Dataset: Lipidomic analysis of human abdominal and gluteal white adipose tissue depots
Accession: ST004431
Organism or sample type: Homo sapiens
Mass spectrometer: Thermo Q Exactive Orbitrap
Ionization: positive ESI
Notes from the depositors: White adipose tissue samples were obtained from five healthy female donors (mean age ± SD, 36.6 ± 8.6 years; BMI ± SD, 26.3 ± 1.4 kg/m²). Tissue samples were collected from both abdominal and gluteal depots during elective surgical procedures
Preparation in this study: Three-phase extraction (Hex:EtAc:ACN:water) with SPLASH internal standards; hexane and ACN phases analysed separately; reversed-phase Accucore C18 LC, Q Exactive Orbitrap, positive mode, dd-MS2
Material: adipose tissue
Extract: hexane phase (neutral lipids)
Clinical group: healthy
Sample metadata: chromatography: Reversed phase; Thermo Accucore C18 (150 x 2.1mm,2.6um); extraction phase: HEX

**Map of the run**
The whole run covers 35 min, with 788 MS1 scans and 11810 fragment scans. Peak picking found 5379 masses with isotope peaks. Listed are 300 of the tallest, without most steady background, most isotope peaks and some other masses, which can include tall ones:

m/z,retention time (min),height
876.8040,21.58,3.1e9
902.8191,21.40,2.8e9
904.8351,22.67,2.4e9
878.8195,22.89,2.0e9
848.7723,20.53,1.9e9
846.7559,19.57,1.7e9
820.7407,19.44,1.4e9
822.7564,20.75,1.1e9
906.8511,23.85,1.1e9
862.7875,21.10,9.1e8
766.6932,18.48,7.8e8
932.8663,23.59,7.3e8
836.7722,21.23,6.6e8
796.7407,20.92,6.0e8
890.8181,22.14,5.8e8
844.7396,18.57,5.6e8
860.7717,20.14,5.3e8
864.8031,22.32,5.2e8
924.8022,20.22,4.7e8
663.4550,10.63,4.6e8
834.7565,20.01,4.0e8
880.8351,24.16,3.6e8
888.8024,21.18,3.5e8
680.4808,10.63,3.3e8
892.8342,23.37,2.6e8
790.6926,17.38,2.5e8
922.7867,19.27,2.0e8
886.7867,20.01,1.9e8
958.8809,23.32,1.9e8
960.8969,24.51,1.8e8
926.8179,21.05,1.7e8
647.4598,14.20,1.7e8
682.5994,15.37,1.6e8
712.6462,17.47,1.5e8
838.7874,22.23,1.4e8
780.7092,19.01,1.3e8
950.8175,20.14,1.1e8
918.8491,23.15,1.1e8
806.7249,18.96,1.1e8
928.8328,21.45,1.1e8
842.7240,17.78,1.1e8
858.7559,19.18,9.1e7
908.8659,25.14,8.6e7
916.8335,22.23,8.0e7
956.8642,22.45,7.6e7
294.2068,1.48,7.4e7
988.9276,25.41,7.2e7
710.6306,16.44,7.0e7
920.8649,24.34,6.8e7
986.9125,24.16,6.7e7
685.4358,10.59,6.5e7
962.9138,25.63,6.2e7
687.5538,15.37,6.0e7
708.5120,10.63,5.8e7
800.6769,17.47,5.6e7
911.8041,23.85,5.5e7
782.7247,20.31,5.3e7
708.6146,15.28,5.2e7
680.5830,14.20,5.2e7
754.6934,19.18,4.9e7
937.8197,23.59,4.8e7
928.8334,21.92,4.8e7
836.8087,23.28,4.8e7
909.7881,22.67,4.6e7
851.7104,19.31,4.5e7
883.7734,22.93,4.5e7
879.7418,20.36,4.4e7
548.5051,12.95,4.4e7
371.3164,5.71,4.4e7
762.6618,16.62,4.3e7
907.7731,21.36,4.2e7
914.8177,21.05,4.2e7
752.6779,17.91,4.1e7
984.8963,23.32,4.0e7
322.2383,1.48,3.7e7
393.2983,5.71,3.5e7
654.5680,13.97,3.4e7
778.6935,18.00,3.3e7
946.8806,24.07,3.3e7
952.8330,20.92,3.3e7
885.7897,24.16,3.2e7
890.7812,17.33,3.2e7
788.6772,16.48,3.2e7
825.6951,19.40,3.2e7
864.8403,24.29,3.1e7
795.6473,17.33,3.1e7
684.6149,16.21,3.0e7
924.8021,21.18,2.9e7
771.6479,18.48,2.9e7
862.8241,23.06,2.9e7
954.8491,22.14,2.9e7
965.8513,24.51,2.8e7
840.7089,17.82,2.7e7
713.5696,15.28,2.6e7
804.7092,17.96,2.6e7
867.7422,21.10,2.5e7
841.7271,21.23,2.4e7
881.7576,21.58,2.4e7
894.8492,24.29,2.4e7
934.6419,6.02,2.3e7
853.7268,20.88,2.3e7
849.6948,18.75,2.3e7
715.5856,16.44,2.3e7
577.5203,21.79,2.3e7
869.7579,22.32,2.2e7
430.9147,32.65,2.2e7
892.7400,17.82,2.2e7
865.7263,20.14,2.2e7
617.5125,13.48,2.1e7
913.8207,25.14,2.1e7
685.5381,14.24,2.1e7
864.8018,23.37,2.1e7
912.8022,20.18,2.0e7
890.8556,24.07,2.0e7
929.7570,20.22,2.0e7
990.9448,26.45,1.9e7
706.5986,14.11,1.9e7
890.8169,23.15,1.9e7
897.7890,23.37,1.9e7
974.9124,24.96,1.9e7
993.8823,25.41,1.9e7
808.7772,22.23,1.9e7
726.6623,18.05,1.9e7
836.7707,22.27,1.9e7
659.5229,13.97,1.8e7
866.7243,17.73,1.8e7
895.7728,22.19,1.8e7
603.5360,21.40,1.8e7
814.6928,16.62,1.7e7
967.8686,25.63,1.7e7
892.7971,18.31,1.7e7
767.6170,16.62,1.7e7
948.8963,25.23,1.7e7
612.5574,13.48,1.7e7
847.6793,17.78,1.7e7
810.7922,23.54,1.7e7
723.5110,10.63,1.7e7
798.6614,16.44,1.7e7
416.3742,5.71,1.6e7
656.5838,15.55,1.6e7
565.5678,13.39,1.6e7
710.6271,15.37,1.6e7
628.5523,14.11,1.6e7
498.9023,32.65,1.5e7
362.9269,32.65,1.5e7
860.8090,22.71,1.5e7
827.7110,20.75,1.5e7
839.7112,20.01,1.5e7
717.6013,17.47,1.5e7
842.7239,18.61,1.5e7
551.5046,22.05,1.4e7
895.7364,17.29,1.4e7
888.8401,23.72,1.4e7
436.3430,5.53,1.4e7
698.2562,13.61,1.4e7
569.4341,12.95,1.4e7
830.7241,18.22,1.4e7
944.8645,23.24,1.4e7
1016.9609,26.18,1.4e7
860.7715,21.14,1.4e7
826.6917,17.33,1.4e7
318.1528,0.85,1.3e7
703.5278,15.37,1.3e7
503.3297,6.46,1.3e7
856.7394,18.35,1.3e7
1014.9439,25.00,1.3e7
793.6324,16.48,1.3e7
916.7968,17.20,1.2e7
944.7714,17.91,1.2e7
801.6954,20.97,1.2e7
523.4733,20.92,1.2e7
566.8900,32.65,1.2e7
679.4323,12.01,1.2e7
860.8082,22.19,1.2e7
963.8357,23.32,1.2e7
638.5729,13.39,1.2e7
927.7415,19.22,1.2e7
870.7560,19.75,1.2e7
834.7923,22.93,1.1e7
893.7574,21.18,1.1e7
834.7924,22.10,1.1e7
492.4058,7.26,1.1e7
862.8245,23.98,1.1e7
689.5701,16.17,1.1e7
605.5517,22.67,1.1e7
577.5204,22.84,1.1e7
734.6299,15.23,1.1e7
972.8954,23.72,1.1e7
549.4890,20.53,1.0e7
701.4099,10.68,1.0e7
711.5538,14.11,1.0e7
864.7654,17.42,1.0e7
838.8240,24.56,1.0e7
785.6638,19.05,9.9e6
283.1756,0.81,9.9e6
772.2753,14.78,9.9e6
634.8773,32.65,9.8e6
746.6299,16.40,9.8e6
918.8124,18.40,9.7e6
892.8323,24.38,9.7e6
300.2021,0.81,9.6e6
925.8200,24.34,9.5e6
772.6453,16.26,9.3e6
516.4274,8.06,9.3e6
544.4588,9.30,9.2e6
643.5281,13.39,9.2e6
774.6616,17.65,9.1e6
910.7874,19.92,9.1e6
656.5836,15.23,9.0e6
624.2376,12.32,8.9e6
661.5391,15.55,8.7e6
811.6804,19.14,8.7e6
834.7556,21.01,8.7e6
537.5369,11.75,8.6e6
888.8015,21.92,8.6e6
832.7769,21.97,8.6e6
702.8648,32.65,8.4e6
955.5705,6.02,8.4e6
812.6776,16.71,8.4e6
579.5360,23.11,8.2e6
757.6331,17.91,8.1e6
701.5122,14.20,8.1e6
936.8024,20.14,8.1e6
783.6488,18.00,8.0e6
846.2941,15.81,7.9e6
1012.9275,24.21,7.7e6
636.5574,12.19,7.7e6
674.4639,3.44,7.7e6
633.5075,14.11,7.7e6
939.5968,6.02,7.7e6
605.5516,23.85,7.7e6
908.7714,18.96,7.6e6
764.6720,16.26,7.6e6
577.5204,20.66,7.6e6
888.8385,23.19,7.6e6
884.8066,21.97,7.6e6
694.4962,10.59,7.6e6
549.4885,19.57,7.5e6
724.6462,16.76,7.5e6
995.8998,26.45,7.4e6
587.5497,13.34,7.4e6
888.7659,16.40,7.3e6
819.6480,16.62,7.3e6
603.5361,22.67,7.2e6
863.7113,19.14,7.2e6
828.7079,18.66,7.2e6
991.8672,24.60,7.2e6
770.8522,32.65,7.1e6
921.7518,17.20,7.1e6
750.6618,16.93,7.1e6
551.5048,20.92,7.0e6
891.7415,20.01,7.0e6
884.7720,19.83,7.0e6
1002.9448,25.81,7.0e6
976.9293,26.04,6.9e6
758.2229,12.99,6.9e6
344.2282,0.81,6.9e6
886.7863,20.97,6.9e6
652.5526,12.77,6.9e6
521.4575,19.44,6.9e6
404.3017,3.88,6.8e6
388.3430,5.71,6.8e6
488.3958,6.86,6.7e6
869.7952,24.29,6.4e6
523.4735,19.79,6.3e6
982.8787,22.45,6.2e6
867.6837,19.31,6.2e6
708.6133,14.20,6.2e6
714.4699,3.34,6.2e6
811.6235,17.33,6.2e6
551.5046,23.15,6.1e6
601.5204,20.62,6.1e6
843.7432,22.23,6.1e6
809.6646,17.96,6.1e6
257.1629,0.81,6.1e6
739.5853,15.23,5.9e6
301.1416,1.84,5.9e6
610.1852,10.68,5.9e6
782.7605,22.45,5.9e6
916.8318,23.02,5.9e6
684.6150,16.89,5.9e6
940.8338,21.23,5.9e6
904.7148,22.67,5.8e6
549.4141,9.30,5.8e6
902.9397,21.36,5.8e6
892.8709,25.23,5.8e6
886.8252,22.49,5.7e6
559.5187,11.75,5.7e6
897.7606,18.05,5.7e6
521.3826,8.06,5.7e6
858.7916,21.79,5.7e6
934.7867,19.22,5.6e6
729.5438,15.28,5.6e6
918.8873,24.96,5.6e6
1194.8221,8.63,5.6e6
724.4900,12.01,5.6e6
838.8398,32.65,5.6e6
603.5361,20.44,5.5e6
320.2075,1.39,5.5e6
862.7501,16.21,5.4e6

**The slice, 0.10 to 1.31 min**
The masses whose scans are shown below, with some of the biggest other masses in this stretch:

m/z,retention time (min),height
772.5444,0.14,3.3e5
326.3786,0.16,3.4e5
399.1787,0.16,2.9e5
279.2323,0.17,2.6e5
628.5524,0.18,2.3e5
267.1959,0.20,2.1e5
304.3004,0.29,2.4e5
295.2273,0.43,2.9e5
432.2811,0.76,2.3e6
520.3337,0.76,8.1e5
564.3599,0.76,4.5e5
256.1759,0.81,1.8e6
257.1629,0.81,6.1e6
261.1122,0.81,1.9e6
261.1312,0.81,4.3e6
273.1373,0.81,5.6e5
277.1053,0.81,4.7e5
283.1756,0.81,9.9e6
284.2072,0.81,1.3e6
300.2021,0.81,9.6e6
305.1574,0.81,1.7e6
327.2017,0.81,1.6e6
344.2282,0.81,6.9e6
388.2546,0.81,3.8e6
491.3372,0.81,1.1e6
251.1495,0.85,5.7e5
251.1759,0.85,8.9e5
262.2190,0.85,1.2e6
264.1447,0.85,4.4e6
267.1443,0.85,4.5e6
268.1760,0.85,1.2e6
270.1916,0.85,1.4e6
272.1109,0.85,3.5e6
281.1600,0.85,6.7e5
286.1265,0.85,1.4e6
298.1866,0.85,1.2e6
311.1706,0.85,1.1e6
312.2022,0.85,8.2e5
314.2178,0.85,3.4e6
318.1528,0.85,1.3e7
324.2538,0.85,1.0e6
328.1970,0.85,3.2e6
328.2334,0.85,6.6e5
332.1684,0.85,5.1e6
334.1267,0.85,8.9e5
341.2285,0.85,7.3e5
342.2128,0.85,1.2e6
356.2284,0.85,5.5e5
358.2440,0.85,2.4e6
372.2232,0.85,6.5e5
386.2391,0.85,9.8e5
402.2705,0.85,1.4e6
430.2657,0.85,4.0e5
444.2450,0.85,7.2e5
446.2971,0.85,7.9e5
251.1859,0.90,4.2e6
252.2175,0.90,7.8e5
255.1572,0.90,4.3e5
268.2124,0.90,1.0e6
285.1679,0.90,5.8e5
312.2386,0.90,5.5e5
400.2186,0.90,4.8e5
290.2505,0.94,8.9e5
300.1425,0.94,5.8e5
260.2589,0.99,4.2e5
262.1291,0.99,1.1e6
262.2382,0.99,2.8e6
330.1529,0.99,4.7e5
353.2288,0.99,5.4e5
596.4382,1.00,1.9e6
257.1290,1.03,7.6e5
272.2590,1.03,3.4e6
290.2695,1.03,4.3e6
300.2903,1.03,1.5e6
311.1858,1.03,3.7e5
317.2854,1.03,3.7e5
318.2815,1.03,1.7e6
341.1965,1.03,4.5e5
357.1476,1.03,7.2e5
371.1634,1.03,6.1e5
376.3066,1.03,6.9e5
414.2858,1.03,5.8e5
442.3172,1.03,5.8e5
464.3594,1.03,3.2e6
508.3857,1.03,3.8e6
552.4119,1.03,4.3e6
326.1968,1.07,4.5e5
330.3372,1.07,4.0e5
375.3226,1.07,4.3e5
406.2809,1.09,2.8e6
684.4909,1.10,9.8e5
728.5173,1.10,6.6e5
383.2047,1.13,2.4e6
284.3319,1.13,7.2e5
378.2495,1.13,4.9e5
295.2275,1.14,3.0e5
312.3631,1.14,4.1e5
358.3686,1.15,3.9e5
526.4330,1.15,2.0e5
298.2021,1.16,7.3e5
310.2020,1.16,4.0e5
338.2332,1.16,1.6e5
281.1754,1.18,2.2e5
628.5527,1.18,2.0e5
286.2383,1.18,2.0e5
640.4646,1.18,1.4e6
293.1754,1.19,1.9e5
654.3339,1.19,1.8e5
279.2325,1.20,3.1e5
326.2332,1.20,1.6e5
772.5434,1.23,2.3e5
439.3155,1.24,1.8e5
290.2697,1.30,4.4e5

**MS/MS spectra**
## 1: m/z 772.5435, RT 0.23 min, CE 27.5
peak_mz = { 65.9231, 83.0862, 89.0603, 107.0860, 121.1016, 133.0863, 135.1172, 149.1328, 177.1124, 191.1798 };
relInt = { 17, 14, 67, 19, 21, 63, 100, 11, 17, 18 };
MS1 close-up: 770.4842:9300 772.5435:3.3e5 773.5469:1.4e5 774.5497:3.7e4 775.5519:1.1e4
Tentative composition C38H78NO14+. The call may need more than this one scan.

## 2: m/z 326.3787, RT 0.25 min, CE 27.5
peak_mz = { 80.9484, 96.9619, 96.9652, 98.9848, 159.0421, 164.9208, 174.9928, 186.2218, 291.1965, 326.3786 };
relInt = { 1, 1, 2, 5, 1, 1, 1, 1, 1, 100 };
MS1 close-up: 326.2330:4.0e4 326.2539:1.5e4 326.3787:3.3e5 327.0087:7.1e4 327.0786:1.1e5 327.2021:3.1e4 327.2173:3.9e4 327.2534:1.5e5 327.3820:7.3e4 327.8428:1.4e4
Tentative composition C22H48N+. A better scan would help confirm this.

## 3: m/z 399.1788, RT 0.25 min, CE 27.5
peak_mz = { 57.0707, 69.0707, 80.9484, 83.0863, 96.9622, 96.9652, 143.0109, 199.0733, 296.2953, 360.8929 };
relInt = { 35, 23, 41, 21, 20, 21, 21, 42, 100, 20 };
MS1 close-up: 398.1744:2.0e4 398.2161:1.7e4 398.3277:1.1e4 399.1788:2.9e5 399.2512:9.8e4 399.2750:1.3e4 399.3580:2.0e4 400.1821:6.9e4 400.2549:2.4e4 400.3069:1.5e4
The ion is C18H32KO7+. This ion alone may not settle the call. Some main peaks are unassigned, so the spectrum may be mixed.

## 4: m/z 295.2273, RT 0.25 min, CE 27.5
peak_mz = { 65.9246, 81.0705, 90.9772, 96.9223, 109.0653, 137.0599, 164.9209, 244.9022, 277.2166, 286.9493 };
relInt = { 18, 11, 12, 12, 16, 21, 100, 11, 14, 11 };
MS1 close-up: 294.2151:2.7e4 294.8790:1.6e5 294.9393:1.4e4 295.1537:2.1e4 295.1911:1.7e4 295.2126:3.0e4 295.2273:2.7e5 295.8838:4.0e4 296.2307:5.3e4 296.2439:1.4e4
Likely formula C18H30O3 ([M+H]+, ion C18H31O3+). Some main peaks are unassigned, so the spectrum may be mixed.

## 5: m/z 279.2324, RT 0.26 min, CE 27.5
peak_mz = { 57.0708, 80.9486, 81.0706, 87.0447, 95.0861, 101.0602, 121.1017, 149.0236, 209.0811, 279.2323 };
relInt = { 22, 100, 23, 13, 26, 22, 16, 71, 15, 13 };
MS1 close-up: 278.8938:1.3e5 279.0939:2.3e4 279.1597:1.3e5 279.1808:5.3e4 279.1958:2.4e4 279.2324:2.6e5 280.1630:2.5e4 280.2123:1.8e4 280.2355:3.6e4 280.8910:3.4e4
The ion is C18H31O2+. Some main peaks are unassigned, so the spectrum may be mixed. The spectrum may be mixed.

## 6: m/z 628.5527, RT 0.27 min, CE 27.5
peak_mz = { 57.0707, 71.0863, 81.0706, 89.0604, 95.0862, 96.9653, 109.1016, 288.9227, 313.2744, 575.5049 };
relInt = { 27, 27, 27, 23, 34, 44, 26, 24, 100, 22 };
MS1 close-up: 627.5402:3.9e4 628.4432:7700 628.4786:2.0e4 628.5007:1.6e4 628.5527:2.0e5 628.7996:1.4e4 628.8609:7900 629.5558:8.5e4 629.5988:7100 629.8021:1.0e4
Tentative composition C37H74NO6+.

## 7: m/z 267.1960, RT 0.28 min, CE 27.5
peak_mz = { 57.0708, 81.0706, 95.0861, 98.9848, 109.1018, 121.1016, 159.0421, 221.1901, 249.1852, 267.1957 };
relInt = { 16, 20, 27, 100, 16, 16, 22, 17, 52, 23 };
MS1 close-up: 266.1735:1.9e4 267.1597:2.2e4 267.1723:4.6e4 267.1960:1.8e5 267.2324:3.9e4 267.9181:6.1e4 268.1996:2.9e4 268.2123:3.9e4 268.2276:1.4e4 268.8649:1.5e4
The ion is C16H27O3+.

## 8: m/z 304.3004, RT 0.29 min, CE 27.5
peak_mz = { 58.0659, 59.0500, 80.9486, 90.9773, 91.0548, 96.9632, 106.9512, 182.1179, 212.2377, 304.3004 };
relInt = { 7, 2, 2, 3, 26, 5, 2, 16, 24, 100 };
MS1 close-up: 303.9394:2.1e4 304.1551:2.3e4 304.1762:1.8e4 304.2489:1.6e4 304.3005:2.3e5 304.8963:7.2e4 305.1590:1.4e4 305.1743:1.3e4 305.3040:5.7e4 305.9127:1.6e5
[M]+ of C21H38N; a weak lead is Benzododecinium, CCCCCCCCCCCC[N+](C)(C)Cc1ccccc1 or something close to it. The call may need more than this one scan.

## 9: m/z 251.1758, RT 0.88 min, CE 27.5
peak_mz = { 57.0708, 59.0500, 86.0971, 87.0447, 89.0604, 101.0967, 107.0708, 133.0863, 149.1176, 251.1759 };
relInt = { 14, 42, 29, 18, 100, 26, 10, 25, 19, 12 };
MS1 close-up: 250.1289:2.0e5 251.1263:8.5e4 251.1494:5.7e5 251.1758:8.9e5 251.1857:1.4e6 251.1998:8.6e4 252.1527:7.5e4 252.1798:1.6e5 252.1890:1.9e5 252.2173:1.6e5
[M+H]+ of C14H22N2O2; best candidate, uncertain: Lidocaine-N-Oxide, CC[N+]([O-])(CC)CC(=O)Nc1c(C)cccc1C. A better scan would help confirm this. The spectrum may be mixed.
Ranked candidates for C14H22N2O2 [M+H]+:
Lidocaine-N-Oxide, CC[N+]([O-])(CC)CC(=O)Nc1c(C)cccc1C, p=0.51
3-Hydroxylidocaine, CCN(CC)CC(=O)Nc1c(C)ccc(O)c1C, p=0.04
none of these, p=0.45

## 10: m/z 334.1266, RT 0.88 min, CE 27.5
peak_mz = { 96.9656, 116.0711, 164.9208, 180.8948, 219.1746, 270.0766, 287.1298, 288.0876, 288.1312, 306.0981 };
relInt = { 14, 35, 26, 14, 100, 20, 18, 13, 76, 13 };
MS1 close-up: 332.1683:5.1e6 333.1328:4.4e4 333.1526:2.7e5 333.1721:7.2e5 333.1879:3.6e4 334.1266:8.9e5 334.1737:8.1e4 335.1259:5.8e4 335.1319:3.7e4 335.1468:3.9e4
Fragments with one fitting formula: 116.0711 C5H10NO2+.

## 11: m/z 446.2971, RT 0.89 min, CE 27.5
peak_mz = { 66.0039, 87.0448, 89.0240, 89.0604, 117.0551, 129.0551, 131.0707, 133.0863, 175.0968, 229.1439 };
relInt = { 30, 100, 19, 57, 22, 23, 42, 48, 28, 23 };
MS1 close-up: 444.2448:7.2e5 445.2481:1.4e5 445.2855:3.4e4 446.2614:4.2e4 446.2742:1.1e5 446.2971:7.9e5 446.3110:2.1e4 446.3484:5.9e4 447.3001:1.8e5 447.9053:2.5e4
Tentative composition C19H44NO10+. Likely class: Organooxygen compounds.
Ranked candidates for C19H40O10 [M+NH4]+:
nonaethylene glycol monomethyl ether, COCCOCCOCCOCCOCCOCCOCCOCCOCCO, p=0.18
OCCOCCOCCOCCCOCCOCCOCCOCCOCCO (in silico), p=0.03
none of these, p=0.79

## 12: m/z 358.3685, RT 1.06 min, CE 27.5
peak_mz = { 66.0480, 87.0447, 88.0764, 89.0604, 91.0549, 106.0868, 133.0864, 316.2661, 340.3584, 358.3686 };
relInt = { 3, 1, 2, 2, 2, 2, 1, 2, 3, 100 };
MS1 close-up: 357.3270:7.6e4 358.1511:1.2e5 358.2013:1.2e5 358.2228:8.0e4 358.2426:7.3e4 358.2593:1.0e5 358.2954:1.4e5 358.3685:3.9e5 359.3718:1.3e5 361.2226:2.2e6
Tentative composition C22H48NO2+. A better scan would help confirm this. The spectrum may be mixed.
Ranked candidates for C22H44O2 [M+NH4]+:
behenic-acid, CCCCCCCCCCCCCCCCCCCCCC(=O)O, p=0.27
Methyl heneicosanoate, CCCCCCCCCCCCCCCCCCCCC(=O)OC, p=0.03
none of these, p=0.70

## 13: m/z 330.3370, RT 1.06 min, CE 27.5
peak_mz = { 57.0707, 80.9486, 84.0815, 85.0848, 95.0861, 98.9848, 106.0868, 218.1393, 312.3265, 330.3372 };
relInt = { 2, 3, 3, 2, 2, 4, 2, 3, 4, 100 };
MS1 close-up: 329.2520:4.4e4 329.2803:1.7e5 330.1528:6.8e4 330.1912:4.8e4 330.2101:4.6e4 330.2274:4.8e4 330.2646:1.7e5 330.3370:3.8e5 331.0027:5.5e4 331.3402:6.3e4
Tentative composition C20H44NO2+. The spectrum may be mixed.

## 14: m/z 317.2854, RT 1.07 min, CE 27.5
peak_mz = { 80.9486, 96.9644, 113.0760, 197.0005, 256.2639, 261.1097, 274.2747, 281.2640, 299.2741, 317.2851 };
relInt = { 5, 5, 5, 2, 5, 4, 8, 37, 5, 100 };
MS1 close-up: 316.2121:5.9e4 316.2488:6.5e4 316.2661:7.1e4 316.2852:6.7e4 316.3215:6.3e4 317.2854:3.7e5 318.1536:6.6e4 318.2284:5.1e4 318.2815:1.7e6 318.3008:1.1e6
Mass differences fit 2 H2O to 281.2640.

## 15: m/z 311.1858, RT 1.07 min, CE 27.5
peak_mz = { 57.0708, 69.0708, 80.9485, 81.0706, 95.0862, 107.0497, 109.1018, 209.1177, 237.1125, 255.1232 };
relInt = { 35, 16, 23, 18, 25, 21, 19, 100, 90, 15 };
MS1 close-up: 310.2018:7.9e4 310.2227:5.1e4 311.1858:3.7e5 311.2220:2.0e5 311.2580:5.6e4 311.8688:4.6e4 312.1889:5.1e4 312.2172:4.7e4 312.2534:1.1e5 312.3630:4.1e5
Tentative composition C17H27O5+.

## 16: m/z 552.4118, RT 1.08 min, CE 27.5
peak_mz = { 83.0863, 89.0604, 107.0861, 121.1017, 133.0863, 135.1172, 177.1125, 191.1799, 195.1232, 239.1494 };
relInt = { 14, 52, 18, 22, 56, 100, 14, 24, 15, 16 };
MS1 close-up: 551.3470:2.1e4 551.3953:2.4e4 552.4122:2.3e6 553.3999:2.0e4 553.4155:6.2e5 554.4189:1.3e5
Tentative composition C28H58NO9+.

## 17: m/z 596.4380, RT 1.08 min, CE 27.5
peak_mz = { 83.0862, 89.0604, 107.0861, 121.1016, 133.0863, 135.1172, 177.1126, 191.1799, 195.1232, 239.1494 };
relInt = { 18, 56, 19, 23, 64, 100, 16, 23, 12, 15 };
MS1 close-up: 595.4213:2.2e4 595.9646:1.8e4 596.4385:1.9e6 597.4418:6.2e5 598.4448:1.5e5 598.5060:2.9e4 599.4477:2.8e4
Tentative composition C30H62NO10+.

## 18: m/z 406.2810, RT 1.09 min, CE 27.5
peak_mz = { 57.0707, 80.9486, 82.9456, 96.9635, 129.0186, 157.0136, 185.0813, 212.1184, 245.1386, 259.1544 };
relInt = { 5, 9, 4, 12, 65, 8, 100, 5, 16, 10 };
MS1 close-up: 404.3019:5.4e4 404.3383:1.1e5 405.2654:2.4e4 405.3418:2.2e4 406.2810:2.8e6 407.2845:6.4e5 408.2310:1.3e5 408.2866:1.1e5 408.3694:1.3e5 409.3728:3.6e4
[M+NH4]+ of C20H36O7; a weak lead is CCCCCCOC(=O)C(O)(CC(=O)OCCCC)CC(=O)OCCCC or something close to it. Likely class: Carboxylic acids and derivatives.
Ranked candidates for C20H36O7 [M+NH4]+:
CCCCCCOC(=O)C(O)(CC(=O)OCCCC)CC(=O)OCCCC, p=0.41
CCCCCCOC(=O)CC(O)(CC(=O)OCCCC)C(=O)OCCCC (in silico), p=0.07
none of these, p=0.52

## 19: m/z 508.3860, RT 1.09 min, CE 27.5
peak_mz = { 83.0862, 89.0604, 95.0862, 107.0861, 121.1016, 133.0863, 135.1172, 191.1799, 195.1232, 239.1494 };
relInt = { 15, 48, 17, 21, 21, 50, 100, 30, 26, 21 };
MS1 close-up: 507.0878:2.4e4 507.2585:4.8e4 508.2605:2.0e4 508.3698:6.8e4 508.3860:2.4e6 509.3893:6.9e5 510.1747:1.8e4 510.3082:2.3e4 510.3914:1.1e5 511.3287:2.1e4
Likely formula C26H50O8 ([M+NH4]+, ion C26H54NO8+).

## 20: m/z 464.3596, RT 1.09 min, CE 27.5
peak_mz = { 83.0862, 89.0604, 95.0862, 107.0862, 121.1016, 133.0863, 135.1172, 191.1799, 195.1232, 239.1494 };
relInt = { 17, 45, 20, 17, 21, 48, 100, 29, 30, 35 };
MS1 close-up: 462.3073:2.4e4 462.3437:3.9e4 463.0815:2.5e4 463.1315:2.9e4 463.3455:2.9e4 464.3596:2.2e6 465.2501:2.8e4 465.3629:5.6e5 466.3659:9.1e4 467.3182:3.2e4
Tentative composition C24H50NO7+. The call may need more than this one scan.
Ranked candidates for C24H46O7 [M+NH4]+:
Tetraethylene glycol di(2-ethylhexanoate), CCCCC(CC)C(=O)OCCOCCOCCOCCOC(=O)C(CC)CCCC, p=0.48
2-[2-[2-(2-octanoyloxyethoxy)ethoxy]ethoxy]ethyl octanoate, CCCCCCCC(=O)OCCOCCOCCOCCOC(=O)CCCCCCC, p=0.03
none of these, p=0.49

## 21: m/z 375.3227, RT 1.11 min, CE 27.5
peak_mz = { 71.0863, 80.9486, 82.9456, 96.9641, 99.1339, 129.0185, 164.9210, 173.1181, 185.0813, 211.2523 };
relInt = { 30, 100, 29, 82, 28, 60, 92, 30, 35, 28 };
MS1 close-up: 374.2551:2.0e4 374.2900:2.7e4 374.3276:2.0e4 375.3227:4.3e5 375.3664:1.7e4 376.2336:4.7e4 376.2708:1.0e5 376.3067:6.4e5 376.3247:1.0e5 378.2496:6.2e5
Tentative composition C20H43N2O4+. This ion alone may not settle the call. Some main peaks are unassigned, so the spectrum may be mixed.

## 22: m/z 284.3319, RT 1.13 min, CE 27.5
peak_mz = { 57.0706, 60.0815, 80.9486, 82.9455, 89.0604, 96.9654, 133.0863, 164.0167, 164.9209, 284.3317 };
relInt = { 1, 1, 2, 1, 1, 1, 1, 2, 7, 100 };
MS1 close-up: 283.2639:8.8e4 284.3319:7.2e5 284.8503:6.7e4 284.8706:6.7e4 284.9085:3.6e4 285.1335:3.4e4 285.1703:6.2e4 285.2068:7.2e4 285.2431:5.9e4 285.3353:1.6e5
Tentative composition C19H42N+.

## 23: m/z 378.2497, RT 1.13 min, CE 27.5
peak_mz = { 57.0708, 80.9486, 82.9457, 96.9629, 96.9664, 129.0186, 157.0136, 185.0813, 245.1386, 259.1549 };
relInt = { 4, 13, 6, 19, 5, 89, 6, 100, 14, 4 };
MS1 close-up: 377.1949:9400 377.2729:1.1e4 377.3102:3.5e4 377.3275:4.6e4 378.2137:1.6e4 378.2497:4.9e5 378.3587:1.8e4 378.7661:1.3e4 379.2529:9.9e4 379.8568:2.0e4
Likely Tributyl citrate, CCCCOC(=O)CC(O)(CC(=O)OCCCC)C(=O)OCCCC (C18H32O7, [M+NH4]+). Likely class: Carboxylic acids and derivatives.
Ranked candidates for C18H32O7 [M+NH4]+:
Tributyl citrate, CCCCOC(=O)CC(O)(CC(=O)OCCCC)C(=O)OCCCC, p=0.72
tris(2-methylpropyl) 2-hydroxypropane-1,2,3-tricarboxylate, CC(C)COC(=O)CC(O)(CC(=O)OCC(C)C)C(=O)OCC(C)C, p=0.05
dibutyl 2-(1-butylperoxyethenyl)-2-hydroxybutanedioate, C=C(OOCCCC)C(O)(CC(=O)OCCCC)C(=O)OCCCC, p=0.03
none of these, p=0.20

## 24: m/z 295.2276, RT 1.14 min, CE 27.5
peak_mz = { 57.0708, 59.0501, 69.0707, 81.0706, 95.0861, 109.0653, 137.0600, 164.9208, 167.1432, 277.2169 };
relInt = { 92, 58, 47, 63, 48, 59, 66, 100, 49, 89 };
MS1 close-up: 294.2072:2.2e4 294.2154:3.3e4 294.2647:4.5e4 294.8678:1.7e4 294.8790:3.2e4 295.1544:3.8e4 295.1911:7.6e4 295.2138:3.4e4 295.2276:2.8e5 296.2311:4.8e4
The ion is C18H31O3+.

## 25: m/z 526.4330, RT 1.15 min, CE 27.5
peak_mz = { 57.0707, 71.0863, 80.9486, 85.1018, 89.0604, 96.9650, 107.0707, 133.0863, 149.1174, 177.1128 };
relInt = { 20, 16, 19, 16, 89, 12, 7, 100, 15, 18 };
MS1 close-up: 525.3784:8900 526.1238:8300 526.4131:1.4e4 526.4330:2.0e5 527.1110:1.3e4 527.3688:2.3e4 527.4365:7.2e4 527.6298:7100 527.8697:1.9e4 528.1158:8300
[M+NH4]+ of C27H56O8; a weak lead is CCCCCCCCCCCCCOCCOCCOCCOCCOCCOCCOCCO or something close to it. Likely class: Organooxygen compounds.

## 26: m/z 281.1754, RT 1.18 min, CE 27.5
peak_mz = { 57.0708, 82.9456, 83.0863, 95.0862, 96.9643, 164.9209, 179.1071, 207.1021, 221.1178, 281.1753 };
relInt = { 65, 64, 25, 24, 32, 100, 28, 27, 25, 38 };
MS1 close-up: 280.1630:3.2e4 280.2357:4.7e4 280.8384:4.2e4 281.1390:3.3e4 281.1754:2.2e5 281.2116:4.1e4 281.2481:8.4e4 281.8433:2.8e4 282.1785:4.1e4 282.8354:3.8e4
Likely formula C16H24O4 ([M+H]+, ion C16H25O4+). The spectrum may be mixed.

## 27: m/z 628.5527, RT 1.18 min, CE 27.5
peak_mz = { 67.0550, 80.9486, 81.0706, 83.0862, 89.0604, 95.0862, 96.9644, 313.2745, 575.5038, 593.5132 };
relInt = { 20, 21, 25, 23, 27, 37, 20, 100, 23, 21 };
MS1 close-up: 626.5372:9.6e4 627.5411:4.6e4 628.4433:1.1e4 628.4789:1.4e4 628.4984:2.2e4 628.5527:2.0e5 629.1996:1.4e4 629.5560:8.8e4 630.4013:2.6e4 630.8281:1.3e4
Tentative composition C37H74NO6+.

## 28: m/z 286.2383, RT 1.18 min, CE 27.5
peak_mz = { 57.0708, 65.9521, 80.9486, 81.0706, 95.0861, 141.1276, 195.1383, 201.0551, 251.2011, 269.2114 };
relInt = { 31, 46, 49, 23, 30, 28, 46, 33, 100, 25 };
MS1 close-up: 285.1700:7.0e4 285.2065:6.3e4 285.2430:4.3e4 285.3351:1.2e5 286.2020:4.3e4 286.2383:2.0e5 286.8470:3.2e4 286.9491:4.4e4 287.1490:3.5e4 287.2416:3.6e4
Likely formula C16H28O3 ([M+NH4]+, ion C16H32NO3+). The spectrum may be mixed.

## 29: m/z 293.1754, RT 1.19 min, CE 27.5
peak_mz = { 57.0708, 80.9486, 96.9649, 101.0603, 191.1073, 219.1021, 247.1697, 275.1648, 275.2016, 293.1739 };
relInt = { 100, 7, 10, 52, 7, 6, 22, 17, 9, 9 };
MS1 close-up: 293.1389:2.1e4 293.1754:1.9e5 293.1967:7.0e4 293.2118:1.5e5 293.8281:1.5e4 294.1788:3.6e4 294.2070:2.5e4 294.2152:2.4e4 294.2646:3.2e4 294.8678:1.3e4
Likely formula C17H24O4 ([M+H]+, ion C17H25O4+). The spectrum may be mixed.

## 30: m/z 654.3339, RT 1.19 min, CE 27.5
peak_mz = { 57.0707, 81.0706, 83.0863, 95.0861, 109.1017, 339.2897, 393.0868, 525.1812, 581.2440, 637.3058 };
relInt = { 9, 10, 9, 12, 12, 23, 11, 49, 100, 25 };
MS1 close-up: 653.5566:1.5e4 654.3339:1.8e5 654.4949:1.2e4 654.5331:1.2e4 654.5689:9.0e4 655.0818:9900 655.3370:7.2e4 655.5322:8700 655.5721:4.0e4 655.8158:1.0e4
Tentative composition C33H54NO8P2+. The call may need more than this one scan.
Ranked candidates for C33H50O8P2 [M+NH4]+:
CC(C)(C)c1ccc(OP2(=O)OCC3(CO2)COP(=O)(Oc2ccc(C(C)(C)C)cc2C(C)(C)C)OC3)c(C(C)(C)C)c1, p=0.34
none of these, p=0.66

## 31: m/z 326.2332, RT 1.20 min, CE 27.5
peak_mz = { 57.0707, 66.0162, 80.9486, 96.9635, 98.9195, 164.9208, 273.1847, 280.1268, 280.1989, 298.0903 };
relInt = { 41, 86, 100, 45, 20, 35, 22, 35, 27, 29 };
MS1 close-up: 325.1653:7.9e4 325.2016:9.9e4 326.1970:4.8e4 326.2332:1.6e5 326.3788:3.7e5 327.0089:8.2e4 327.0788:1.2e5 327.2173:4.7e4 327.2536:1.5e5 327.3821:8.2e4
Tentative composition C18H32NO4+. The spectrum may be mixed.

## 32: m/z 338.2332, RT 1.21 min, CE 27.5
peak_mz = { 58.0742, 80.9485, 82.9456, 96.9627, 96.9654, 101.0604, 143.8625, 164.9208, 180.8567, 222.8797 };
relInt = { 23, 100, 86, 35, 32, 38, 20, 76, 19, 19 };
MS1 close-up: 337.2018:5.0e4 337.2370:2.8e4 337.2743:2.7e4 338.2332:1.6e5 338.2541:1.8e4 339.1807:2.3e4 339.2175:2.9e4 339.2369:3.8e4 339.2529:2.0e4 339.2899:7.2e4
The ion is C19H32NO4+. This ion alone may not settle the call. Some main peaks are unassigned, so the spectrum may be mixed.

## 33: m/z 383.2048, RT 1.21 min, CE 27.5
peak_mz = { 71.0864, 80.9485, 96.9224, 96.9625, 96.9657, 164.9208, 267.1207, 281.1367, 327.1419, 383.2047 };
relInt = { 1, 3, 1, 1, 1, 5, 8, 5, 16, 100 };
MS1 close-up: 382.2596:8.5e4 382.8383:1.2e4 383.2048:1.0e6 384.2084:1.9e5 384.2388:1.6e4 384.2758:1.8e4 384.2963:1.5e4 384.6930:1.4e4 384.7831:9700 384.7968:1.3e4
The ion is C18H32NaO7+.

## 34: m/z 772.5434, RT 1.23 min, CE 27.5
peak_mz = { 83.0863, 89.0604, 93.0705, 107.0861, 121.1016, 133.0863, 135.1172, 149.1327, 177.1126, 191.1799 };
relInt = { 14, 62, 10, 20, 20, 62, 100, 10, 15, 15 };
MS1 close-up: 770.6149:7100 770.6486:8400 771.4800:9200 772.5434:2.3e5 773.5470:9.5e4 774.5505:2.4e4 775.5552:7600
Tentative composition C38H78NO14+. The call may need more than this one scan.

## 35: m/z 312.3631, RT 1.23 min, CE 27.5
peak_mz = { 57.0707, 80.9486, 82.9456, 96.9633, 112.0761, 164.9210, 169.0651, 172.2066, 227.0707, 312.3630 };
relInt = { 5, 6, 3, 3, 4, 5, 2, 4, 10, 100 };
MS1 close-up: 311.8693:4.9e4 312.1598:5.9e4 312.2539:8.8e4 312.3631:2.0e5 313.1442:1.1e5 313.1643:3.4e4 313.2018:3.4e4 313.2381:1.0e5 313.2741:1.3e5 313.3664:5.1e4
Tentative composition C21H46N+. A better scan would help confirm this. The spectrum may be mixed.

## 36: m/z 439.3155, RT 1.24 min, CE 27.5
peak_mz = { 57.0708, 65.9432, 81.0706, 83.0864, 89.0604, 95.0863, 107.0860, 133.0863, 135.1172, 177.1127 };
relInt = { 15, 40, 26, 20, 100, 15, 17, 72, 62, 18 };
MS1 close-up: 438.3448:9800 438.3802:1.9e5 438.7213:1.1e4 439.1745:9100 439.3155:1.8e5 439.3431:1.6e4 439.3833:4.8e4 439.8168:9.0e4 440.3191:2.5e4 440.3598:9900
Tentative composition C22H44N2NaO5+. This ion alone may not settle the call.

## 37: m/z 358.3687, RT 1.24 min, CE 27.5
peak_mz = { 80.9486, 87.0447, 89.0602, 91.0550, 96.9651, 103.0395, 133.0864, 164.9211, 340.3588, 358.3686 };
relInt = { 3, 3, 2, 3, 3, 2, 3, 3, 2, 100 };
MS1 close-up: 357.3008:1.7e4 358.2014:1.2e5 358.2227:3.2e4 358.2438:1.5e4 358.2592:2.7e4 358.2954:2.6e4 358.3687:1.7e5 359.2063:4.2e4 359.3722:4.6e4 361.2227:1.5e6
The ion is C22H48NO2+. A better scan would help confirm this. The spectrum may be mixed.

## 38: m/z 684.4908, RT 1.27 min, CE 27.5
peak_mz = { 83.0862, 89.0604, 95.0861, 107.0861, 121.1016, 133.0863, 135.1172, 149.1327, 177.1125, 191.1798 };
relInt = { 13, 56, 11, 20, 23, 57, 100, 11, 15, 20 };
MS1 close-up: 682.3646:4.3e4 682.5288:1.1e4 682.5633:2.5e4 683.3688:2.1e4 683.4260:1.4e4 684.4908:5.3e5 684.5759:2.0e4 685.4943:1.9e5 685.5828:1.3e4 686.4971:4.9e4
Likely formula C34H66O12 ([M+NH4]+, ion C34H70NO12+).
Ranked candidates for C34H66O12 [M+NH4]+:
CC(C)CC(C)(C#CC(C)(CC(C)C)OCCOCCOCCOCCOCCO)OCCOCCOCCOCCOCCO, p=0.35
none of these, p=0.65

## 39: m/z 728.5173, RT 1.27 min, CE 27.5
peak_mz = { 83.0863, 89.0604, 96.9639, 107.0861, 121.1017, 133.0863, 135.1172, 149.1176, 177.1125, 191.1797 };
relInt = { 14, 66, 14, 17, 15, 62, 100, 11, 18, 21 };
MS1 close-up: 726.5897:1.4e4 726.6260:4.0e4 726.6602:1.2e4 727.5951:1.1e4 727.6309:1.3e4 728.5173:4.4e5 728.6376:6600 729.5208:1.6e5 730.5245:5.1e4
Tentative composition C36H74NO13+. The call may need more than this one scan.
Ranked candidates for C36H70O13 [M+NH4]+:
CCCCCCCCCC(=O)OCCOCCOCCOCCOCCOCCOCCOCCOCCOCCOC(=O)CCCCC, p=0.12
CCCCC(CC)C(=O)OCCOCCOCCOCCOCCOCCOCCOCCOCCOCCOC(=O)C(CC)CCCC, p=0.08
CCCCCCCC(=O)OCCOCCOCCOCCOCCOCCOCCOCCOCCOCCOC(=O)C(CC)CCCC, p=0.04
none of these, p=0.76

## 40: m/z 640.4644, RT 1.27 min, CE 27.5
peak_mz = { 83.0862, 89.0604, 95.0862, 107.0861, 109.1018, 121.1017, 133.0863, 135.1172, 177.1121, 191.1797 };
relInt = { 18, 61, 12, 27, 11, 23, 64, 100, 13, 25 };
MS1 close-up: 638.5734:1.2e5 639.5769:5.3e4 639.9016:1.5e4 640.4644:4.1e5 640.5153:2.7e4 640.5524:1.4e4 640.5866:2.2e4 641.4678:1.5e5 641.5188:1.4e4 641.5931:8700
Tentative composition C32H66NO11+. The call may need more than this one scan.

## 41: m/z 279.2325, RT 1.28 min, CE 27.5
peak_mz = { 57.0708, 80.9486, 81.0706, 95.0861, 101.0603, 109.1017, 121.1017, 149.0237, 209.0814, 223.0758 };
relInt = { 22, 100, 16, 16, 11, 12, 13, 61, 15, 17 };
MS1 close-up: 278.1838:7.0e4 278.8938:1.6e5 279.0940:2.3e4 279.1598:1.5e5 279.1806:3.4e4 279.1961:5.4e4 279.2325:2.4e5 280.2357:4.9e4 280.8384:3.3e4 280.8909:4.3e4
The ion is C18H31O2+. A better scan would help confirm this. Some main peaks are unassigned, so the spectrum may be mixed. The spectrum may be mixed.

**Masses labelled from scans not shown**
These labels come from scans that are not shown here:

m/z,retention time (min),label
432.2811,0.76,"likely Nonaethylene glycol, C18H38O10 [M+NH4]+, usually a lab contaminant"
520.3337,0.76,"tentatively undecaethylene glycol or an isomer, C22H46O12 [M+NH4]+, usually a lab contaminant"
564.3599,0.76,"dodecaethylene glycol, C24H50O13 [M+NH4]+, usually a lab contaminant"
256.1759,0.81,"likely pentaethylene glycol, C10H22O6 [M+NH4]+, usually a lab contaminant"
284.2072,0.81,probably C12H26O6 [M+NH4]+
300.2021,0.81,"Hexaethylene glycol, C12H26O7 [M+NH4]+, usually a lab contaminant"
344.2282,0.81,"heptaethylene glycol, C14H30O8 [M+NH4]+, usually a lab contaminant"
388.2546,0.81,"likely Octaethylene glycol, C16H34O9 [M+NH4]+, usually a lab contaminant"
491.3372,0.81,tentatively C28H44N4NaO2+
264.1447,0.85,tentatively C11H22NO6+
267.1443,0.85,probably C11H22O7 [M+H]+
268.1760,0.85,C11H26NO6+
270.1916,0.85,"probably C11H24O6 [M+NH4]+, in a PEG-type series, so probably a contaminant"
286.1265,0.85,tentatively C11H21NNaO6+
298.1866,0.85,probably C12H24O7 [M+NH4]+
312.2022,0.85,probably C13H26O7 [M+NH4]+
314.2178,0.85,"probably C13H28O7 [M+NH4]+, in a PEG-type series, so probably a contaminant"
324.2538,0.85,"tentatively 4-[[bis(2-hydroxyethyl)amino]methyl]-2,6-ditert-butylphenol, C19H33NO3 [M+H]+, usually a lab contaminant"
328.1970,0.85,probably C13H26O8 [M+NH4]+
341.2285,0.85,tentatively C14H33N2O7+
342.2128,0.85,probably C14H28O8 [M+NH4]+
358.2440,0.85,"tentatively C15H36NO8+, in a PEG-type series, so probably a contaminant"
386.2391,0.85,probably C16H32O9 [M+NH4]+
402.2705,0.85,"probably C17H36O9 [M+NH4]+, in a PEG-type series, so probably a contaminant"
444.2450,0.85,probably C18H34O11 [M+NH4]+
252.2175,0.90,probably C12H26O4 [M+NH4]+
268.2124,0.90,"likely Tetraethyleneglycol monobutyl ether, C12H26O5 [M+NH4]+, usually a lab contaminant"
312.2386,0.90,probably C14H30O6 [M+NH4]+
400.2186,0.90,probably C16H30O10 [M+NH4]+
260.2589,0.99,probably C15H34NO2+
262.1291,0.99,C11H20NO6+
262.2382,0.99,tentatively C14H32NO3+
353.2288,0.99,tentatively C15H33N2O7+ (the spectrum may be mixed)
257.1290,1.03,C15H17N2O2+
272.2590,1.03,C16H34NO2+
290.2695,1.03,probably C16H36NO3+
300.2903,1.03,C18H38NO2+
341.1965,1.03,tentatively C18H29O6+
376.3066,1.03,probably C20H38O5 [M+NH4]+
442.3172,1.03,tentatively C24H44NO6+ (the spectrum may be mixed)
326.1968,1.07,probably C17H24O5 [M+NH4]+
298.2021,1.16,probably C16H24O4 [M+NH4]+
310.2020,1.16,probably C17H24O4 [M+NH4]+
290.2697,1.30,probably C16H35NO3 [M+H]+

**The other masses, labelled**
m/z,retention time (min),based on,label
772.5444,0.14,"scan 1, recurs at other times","tentatively C38H78NO14+ (perhaps background, or a peak's tail)"
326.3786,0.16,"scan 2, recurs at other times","tentatively C22H48N+ (perhaps background, or a peak's tail)"
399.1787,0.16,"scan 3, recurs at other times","probably C18H32KO7+ (the spectrum may be mixed) (perhaps background, or a peak's tail)"
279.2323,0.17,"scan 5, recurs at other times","probably C18H31O2+ (the spectrum may be mixed) (perhaps background, or a peak's tail)"
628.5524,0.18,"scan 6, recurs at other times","tentatively C37H74NO6+ (perhaps background, or a peak's tail)"
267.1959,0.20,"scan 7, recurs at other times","C16H27O3+ (perhaps background, or a peak's tail)"
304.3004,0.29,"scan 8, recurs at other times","tentatively Benzododecinium or an isomer, C21H38N [M]+, usually a lab contaminant (perhaps background, or a peak's tail)"
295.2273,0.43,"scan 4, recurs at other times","probably C18H30O3 [M+H]+ (the spectrum may be mixed) (perhaps background, or a peak's tail)"
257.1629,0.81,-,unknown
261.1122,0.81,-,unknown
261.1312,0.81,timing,"probably [M+Na]+ of the molecule that gives 256.1759 (likely pentaethylene glycol), usually a lab contaminant"
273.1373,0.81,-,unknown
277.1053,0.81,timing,"probably [M+K]+ of the molecule that gives 256.1759 (likely pentaethylene glycol), usually a lab contaminant"
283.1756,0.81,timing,"probably [M+H]+ of the molecule that gives 300.2021 (Hexaethylene glycol), usually a lab contaminant"
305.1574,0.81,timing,"probably [M+Na]+ of the molecule that gives 300.2021 (Hexaethylene glycol), usually a lab contaminant"
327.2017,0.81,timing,"probably [M+H]+ of the molecule that gives 344.2282 (heptaethylene glycol), usually a lab contaminant"
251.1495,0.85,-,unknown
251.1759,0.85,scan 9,"tentatively Lidocaine-N-Oxide, C14H22N2O2 [M+H]+ (the spectrum may be mixed)"
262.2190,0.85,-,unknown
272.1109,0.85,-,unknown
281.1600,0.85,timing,probably [M+H]+ of the molecule that gives 298.1866 (C12H24O7)
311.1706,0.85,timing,probably [M+H]+ of the molecule that gives 328.1970 (C13H26O8)
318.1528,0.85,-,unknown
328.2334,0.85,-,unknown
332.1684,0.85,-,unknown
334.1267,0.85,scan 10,unknown
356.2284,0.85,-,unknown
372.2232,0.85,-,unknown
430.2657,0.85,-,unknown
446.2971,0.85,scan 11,"tentatively C19H44NO10+, in a PEG-type series, so probably a contaminant"
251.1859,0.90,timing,"probably [M+H]+ of the molecule that gives 268.2124 (likely Tetraethyleneglycol monobutyl ether), usually a lab contaminant"
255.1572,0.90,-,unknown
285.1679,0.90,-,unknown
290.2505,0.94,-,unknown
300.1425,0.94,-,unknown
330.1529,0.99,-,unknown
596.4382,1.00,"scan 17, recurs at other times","tentatively C30H62NO10+ (perhaps background, or a peak's tail)"
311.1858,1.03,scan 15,tentatively C17H27O5+
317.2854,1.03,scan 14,unknown
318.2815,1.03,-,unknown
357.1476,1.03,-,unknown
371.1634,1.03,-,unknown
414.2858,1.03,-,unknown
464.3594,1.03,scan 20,tentatively C24H50NO7+
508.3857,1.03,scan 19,probably C26H50O8 [M+NH4]+
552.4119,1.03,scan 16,tentatively C28H58NO9+
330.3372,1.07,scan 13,tentatively C20H44NO2+ (the spectrum may be mixed)
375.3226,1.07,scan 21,tentatively C20H43N2O4+ (the spectrum may be mixed)
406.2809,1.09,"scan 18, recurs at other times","tentatively CCCCCCOC(=O)C(O)(CC(=O)OCCCC)CC(=O)OCCCC or an isomer, C20H36O7 [M+NH4]+, usually a lab contaminant (perhaps background, or a peak's tail)"
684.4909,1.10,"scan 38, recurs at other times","probably C34H66O12 [M+NH4]+ (perhaps background, or a peak's tail)"
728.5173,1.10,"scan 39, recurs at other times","tentatively C36H74NO13+ (perhaps background, or a peak's tail)"
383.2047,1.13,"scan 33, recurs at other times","probably C18H32NaO7+ (perhaps background, or a peak's tail)"
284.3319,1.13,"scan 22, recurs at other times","tentatively C19H42N+ (perhaps background, or a peak's tail)"
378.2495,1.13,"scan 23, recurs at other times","likely Tributyl citrate, C18H32O7 [M+NH4]+, usually a lab contaminant (perhaps background, or a peak's tail)"
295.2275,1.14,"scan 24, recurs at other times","C18H31O3+ (perhaps background, or a peak's tail)"
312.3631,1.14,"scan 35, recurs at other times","tentatively C21H46N+ (the spectrum may be mixed) (perhaps background, or a peak's tail)"
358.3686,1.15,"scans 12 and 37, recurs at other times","tentatively C22H48NO2+ (the spectrum may be mixed) (perhaps background, or a peak's tail)"
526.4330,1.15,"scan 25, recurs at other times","tentatively CCCCCCCCCCCCCOCCOCCOCCOCCOCCOCCOCCO or an isomer, C27H56O8 [M+NH4]+, usually a lab contaminant (perhaps background, or a peak's tail)"
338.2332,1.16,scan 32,probably C19H32NO4+ (the spectrum may be mixed)
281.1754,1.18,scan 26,probably C16H24O4 [M+H]+ (the spectrum may be mixed)
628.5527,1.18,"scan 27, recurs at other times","tentatively C37H74NO6+ (perhaps background, or a peak's tail)"
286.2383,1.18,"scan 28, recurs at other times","probably C16H28O3 [M+NH4]+ (the spectrum may be mixed) (perhaps background, or a peak's tail)"
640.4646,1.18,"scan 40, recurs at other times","tentatively C32H66NO11+ (perhaps background, or a peak's tail)"
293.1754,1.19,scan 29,probably C17H24O4 [M+H]+ (the spectrum may be mixed)
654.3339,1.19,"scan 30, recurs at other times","tentatively C33H54NO8P2+ (perhaps background, or a peak's tail)"
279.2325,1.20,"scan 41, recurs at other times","probably C18H31O2+ (the spectrum may be mixed) (perhaps background, or a peak's tail)"
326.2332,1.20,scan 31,tentatively C18H32NO4+ (the spectrum may be mixed)
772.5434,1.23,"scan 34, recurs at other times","tentatively C38H78NO14+ (perhaps background, or a peak's tail)"
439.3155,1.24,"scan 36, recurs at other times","tentatively C22H44N2NaO5+ (perhaps background, or a peak's tail)"

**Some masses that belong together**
- At 0.81 min, 3 masses probably come from one molecule, Hexaethylene glycol (C12H26O7), usually a lab contaminant: 300.2021 [M+NH4]+, 283.1756 [M+H]+ and 305.1574 [M+Na]+.
- At 0.81 min, 2 masses probably come from one molecule, heptaethylene glycol (C14H30O8), usually a lab contaminant: 344.2282 [M+NH4]+ and 327.2017 [M+H]+.
- At 0.81 min, 3 masses probably come from one molecule, likely pentaethylene glycol (C10H22O6), usually a lab contaminant: 256.1759 [M+NH4]+, 261.1312 [M+Na]+ and 277.1053 [M+K]+.
- At 0.85 min, 2 masses probably come from one molecule, C13H26O8: 328.1970 [M+NH4]+ and 311.1706 [M+H]+.
- At 0.85 min, 2 masses probably come from one molecule, C12H24O7: 298.1866 [M+NH4]+ and 281.1600 [M+H]+.
- At 0.90 min, 2 masses probably come from one molecule, likely Tetraethyleneglycol monobutyl ether (C12H26O5), usually a lab contaminant: 268.2124 [M+NH4]+ and 251.1859 [M+H]+.